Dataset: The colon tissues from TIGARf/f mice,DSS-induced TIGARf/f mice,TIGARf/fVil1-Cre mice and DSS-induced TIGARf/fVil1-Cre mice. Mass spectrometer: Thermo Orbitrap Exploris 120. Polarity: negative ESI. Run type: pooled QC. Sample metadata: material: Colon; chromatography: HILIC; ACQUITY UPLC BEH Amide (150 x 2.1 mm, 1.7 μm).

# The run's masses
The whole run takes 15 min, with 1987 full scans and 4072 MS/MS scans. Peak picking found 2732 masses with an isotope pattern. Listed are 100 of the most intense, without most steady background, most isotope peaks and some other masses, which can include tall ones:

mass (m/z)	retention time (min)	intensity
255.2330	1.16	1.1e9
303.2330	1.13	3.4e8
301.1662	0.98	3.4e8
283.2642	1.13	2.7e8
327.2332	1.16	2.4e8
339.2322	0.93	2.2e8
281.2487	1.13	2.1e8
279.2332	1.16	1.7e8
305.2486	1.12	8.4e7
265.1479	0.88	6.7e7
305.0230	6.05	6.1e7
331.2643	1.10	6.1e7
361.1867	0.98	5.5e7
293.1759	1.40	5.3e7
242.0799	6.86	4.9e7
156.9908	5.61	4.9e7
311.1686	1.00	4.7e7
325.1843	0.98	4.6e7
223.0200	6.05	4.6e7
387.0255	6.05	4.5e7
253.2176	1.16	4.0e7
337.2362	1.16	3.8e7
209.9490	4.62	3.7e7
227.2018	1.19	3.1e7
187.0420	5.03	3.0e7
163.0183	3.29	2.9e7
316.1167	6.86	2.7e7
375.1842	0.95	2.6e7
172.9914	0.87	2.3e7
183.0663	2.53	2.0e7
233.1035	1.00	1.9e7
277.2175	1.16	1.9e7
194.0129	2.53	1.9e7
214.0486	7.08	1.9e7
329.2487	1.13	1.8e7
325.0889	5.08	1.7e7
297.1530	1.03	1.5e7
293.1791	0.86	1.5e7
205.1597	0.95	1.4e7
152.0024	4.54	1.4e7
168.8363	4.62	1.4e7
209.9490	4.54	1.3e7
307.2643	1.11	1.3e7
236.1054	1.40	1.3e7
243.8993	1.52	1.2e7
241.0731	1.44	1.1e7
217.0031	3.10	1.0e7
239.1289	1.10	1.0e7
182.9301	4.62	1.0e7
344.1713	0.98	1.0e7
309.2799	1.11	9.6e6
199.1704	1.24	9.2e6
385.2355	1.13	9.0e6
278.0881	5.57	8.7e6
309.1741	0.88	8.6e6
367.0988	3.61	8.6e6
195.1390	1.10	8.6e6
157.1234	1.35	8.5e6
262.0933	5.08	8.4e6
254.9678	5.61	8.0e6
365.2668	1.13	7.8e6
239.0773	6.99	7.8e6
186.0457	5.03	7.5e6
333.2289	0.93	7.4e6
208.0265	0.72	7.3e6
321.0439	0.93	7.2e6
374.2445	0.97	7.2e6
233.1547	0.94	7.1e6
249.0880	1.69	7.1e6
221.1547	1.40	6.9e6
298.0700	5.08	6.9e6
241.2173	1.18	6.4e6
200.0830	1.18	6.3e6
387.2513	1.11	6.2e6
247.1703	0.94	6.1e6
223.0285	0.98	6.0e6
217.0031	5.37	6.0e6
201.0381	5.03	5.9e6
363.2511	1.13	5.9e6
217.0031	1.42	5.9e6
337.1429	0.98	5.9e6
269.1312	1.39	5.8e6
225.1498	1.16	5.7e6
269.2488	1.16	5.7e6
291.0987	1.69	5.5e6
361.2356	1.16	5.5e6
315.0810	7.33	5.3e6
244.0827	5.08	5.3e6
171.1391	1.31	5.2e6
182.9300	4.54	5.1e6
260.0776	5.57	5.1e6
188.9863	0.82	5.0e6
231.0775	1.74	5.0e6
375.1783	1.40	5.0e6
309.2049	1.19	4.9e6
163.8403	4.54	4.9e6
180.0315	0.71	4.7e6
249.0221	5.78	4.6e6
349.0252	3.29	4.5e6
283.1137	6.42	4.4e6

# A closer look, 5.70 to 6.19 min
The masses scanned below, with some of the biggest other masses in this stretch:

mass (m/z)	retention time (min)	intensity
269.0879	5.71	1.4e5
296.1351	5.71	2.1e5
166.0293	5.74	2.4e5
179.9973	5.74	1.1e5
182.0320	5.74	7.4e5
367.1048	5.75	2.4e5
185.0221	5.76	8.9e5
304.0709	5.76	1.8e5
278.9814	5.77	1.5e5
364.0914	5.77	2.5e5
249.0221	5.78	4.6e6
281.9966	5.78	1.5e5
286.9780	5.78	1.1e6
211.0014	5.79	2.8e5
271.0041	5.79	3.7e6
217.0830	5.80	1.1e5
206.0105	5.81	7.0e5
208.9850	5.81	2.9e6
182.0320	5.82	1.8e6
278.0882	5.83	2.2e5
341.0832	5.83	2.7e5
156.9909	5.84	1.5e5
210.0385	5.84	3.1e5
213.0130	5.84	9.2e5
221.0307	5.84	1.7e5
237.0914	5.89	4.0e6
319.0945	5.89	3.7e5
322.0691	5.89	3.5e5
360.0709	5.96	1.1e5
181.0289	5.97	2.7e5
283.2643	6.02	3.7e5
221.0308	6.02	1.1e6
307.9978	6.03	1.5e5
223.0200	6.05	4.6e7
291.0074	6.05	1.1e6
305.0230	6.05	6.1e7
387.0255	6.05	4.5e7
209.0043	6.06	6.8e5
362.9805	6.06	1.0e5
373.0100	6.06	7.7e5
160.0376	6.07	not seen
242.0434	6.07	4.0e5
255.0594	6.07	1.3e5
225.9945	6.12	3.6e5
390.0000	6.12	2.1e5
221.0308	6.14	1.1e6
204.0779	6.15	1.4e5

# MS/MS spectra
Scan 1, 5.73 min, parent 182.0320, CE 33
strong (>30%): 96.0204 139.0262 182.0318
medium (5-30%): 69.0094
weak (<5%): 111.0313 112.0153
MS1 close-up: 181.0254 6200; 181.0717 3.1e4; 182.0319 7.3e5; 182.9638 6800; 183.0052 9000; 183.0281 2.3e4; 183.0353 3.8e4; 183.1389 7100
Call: Likely formula C5H5N5O3 ([M-H]-, ion C5H4N5O3-).
Peak assignments:
m/z 182.0318 C5H4N5O3- (precursor)
m/z 139.0262 C4H3N4O2- (HNCO lost)
m/z 112.0153 C3H2N3O2- (C2H2N2O lost)
m/z 96.0204 C3H2N3O- (C2H2N2O2 lost)
m/z 69.0094 C2HN2O- (C3H3N3O2 lost)
Structure candidates for C5H5N5O3 [M-H]-, most likely first:
0.21 Spiroiminodihydantoin, NC1=NC2(NC(=O)NC2=O)C(=O)N1
0.09 5-amino-3,7-dihydropurine-2,6,8-trione, NC12NC(=O)N=C1NC(=O)NC2=O
0.06 2-amino-4-hydroxy-1,9-dihydropurine-6,8-dione, NC1=NC2(O)NC(=O)N=C2C(=O)N1
0.64 something else

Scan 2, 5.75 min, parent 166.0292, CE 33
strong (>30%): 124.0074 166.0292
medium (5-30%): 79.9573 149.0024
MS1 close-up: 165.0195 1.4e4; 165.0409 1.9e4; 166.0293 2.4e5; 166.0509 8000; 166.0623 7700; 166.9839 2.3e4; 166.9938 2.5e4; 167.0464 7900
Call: [M-H]- of C3H9N3O3S; best candidate, uncertain: 2-carbamimidamidoethanesulfonic acid, N=C(N)NCCS(=O)(=O)O.
Peak assignments:
m/z 166.0292 C3H8N3O3S- (precursor)
m/z 149.0024 C3H5N2O3S- (NH3 lost)
m/z 124.0074 C2H6NO3S- (CH2N2 lost)
Structure candidates for C3H9N3O3S [M-H]-, most likely first:
0.66 2-carbamimidamidoethanesulfonic acid, N=C(N)NCCS(=O)(=O)O
0.34 something else

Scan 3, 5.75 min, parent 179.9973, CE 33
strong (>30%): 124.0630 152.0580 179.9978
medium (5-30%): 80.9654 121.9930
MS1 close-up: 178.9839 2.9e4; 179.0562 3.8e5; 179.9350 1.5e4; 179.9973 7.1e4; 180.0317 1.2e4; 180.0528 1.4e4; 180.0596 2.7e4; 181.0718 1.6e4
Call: Ion formula probably C4H6NO5S-. This ion alone may not settle the call. The spectrum may be mixed.

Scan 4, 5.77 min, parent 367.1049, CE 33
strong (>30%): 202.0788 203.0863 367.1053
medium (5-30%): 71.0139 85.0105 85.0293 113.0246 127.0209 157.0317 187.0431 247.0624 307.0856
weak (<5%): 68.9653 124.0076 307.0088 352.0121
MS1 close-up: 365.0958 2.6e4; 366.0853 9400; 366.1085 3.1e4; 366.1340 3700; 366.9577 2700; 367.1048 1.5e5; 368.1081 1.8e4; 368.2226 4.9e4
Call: Small ions: 113.0246 C5H5O3-, 85.0293 C4H5O2-, 71.0139 C3H3O2-. Ranked ion formulas (unconfirmed): C18H15N4O5- 0.38.

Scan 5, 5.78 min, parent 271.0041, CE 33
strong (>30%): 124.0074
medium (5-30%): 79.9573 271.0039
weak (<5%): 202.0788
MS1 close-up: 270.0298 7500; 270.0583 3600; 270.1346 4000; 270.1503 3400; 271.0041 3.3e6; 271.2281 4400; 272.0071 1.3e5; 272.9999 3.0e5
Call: The ion is C4H12N2NaO6S2-. This ion alone may not settle the call.
Peak assignments:
m/z 271.0039 C4H12N2NaO6S2- (precursor)
m/z 124.0074 C2H6NO3S- (C2H6NNaO3S lost)

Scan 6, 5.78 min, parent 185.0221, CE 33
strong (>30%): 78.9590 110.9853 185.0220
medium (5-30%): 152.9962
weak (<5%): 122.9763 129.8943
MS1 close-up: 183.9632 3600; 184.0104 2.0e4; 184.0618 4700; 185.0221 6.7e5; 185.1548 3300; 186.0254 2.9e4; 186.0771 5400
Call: The ion is C4H10O6P-.
Peak assignments:
m/z 185.0220 C4H10O6P- (precursor)
m/z 152.9962 C3H6O5P- (CH4O lost)
m/z 110.9853 CH4O4P- (C3H6O2 lost)
m/z 78.9590 O3P- (C4H10O3 lost)

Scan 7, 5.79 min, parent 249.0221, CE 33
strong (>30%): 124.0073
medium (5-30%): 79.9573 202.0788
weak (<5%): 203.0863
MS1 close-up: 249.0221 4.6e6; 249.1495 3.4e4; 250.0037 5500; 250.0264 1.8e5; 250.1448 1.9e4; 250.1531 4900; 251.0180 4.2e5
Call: The ion is C4H13N2O6S2-.
Peak assignments:
m/z 124.0073 C2H6NO3S- (C2H7NO3S lost)

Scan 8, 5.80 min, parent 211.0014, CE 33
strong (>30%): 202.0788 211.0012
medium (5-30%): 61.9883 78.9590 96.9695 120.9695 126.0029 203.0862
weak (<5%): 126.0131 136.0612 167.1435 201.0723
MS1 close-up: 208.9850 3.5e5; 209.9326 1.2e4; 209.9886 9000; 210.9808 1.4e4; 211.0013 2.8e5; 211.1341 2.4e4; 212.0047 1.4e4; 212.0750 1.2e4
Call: Ion formula probably C5H8O7P-.

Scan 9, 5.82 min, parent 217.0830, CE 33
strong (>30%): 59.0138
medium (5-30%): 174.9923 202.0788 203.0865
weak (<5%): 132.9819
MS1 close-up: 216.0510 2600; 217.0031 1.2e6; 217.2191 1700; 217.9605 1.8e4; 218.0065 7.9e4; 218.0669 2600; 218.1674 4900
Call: Likely formula C8H14N2O5 ([M-H]-, ion C8H13N2O5-). Class: Carboxylic acids and derivatives.
Peak assignments:
m/z 59.0138 C2H3O2- (C6H10N2O3 lost)
Structure candidates for C8H14N2O5 [M-H]-, most likely first:
0.13 CC(=O)OCC(NC(=O)C(C)N)C(=O)O (in silico)
0.87 something else

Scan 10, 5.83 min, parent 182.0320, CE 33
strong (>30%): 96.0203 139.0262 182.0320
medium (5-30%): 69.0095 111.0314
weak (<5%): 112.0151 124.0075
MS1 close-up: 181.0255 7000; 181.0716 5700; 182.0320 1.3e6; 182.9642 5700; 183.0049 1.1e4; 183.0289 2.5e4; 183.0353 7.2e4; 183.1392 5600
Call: Likely formula C5H5N5O3 ([M-H]-, ion C5H4N5O3-).
Peak assignments:
m/z 182.0320 C5H4N5O3- (precursor)
m/z 139.0262 C4H3N4O2- (HNCO lost)
m/z 112.0151 C3H2N3O2- (C2H2N2O lost)
m/z 96.0203 C3H2N3O- (C2H2N2O2 lost)
m/z 69.0095 C2HN2O- (C3H3N3O2 lost)
Structure candidates for C5H5N5O3 [M-H]-, most likely first:
0.21 Spiroiminodihydantoin, NC1=NC2(NC(=O)NC2=O)C(=O)N1
0.09 5-amino-3,7-dihydropurine-2,6,8-trione, NC12NC(=O)N=C1NC(=O)NC2=O
0.06 2-amino-4-hydroxy-1,9-dihydropurine-6,8-dione, NC1=NC2(O)NC(=O)N=C2C(=O)N1
0.64 something else

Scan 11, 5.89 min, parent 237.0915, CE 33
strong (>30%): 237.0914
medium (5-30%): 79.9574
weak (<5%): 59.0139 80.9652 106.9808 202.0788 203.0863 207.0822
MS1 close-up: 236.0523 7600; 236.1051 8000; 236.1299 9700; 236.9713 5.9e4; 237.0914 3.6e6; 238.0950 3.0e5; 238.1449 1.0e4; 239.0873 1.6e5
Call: [M-H]- of 4-(2-Hydroxyethyl)-1-piperazineethanesulfonic acid (C8H18N2O4S); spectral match. O=S(=O)(O)CCN1CCN(CCO)CC1.
Peak assignments:
m/z 237.0914 C8H17N2O4S- (precursor)
m/z 106.9808 C2H3O3S- (C6H14N2O lost)
m/z 80.9652 HO3S- (C8H16N2O lost)

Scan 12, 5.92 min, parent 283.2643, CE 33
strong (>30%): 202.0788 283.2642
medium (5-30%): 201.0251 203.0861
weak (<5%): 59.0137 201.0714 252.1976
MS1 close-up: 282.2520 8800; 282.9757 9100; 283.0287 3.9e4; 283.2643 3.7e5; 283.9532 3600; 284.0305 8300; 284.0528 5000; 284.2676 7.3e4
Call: Likely formula C18H36O2 ([M-H]-, ion C18H35O2-).

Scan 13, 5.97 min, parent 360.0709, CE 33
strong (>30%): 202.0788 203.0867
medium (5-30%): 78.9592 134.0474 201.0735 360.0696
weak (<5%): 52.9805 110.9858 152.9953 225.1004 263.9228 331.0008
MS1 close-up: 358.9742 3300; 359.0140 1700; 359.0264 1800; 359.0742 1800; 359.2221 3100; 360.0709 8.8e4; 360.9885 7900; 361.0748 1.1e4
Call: The ion is C11H15N5O7P-.

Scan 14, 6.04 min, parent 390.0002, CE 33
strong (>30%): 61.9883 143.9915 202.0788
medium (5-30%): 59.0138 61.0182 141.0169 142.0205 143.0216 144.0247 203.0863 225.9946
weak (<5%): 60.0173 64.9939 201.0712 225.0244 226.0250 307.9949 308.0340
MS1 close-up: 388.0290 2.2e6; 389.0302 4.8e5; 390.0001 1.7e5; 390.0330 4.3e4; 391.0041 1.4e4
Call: Probably not a sample metabolite as such: salt cluster ion, C8H12NO11Na4-.

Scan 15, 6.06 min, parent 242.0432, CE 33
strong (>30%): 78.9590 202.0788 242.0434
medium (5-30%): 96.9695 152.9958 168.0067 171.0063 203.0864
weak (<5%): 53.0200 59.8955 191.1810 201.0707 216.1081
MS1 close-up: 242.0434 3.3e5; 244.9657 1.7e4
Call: The ion is C6H13NO7P-.
Peak assignments:
m/z 242.0434 C6H13NO7P- (precursor)
m/z 171.0063 C3H8O6P- (C3H5NO lost)
m/z 168.0067 C3H7NO5P- (C3H6O2 lost)
m/z 152.9958 C3H6O5P- (C3H7NO2 lost)
m/z 96.9695 H2O4P- (C6H11NO3 lost)
m/z 78.9590 O3P- (C6H13NO4 lost)

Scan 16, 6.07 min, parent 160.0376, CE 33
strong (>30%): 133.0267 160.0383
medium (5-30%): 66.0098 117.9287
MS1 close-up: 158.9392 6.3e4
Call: Likely formula C5H3N7 ([M-H]-, ion C5H2N7-).
Structure candidates for C5H3N7 [M-H]-, most likely first:
0.13 N#CNc1nc(N)nc(C#N)n1 (in silico)
0.06 [4-(cyanoamino)-1,3,5-triazin-2-yl]cyanamide, N#CNc1ncnc(NC#N)n1
0.04 N#Cc1nnc2ncnn2c1N
0.03 N#Cc1nc(-n2cnnc2)n[nH]1 (in silico)
0.74 something else

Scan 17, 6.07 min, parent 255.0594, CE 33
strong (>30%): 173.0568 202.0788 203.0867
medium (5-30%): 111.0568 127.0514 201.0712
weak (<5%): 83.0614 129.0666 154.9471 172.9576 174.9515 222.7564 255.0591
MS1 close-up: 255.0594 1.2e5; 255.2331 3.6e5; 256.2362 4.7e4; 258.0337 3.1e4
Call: Small ions: 173.0568 C6H9N2O4-, 127.0514 C5H7N2O2-. The spectrum may be mixed.

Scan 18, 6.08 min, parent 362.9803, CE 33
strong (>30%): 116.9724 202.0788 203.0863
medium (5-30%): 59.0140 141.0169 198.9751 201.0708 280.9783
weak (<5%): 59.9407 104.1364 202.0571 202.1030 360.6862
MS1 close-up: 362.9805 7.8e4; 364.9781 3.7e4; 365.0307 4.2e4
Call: Probably not a sample metabolite as such: salt cluster ion, C8H12O8ClNa4-.

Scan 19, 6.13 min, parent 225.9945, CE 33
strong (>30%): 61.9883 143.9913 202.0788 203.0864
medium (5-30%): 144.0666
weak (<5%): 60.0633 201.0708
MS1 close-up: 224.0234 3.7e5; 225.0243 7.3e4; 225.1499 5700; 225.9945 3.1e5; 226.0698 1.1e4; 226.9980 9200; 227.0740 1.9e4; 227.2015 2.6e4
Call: Probably not a sample metabolite as such: salt cluster ion, C4H6NO7Na2-.

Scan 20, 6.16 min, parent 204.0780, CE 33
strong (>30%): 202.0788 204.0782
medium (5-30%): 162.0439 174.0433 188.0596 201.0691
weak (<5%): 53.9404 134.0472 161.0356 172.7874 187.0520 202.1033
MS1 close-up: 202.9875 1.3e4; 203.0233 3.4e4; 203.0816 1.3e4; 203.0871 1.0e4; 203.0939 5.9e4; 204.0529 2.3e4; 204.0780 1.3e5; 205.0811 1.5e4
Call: Ion formula probably C10H10N3O2-.

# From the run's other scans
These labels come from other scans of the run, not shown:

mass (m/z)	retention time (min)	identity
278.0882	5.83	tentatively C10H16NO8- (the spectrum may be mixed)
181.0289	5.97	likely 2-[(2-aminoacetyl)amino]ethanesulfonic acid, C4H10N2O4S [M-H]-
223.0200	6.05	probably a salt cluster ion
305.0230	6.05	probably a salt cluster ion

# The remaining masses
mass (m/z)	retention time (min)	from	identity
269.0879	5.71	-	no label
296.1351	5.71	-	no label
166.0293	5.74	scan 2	tentatively 2-carbamimidamidoethanesulfonic acid, C3H9N3O3S [M-H]-
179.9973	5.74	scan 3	tentatively C4H6NO5S- (the spectrum may be mixed)
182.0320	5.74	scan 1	probably C5H5N5O3 [M-H]-
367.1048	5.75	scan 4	no label
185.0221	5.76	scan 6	C4H10O6P-
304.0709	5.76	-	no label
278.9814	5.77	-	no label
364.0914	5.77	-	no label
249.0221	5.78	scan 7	C4H13N2O6S2-
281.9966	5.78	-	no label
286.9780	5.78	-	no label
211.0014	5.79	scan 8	tentatively C5H8O7P-
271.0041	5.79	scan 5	probably C4H12N2NaO6S2-
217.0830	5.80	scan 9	probably C8H14N2O5 [M-H]-
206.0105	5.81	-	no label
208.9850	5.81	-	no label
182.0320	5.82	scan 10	probably C5H5N5O3 [M-H]-
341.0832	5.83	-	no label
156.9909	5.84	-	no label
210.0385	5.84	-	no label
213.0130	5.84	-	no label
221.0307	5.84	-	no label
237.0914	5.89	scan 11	putatively 4-(2-Hydroxyethyl)-1-piperazineethanesulfonic acid, C8H18N2O4S [M-H]-, usually a lab contaminant
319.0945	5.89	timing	probably [M-H+CH3COONa]- of the molecule that gives 237.0914 (C8H18N2O4S), usually a lab contaminant
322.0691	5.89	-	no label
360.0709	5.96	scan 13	probably C11H15N5O7P-
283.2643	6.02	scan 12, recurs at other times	probably C18H36O2 [M-H]- (perhaps background, or a peak's tail)
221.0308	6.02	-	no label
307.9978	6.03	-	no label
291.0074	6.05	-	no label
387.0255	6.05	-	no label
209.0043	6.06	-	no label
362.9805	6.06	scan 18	probably a salt cluster ion
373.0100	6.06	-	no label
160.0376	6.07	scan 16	probably C5H3N7 [M-H]- (not in the survey scan, so doubtful)
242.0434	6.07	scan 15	C6H13NO7P-
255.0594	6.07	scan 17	no label
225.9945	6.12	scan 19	probably a salt cluster ion
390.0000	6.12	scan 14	probably a salt cluster ion
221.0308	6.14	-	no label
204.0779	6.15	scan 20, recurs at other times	tentatively C10H10N3O2- (perhaps background, or a peak's tail)

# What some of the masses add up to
- At 5.89 min, 2 masses probably come from one molecule, putatively 4-(2-Hydroxyethyl)-1-piperazineethanesulfonic acid (C8H18N2O4S), usually a lab contaminant: 237.0914 [M-H]- and 319.0945 [M-H+CH3COONa]-.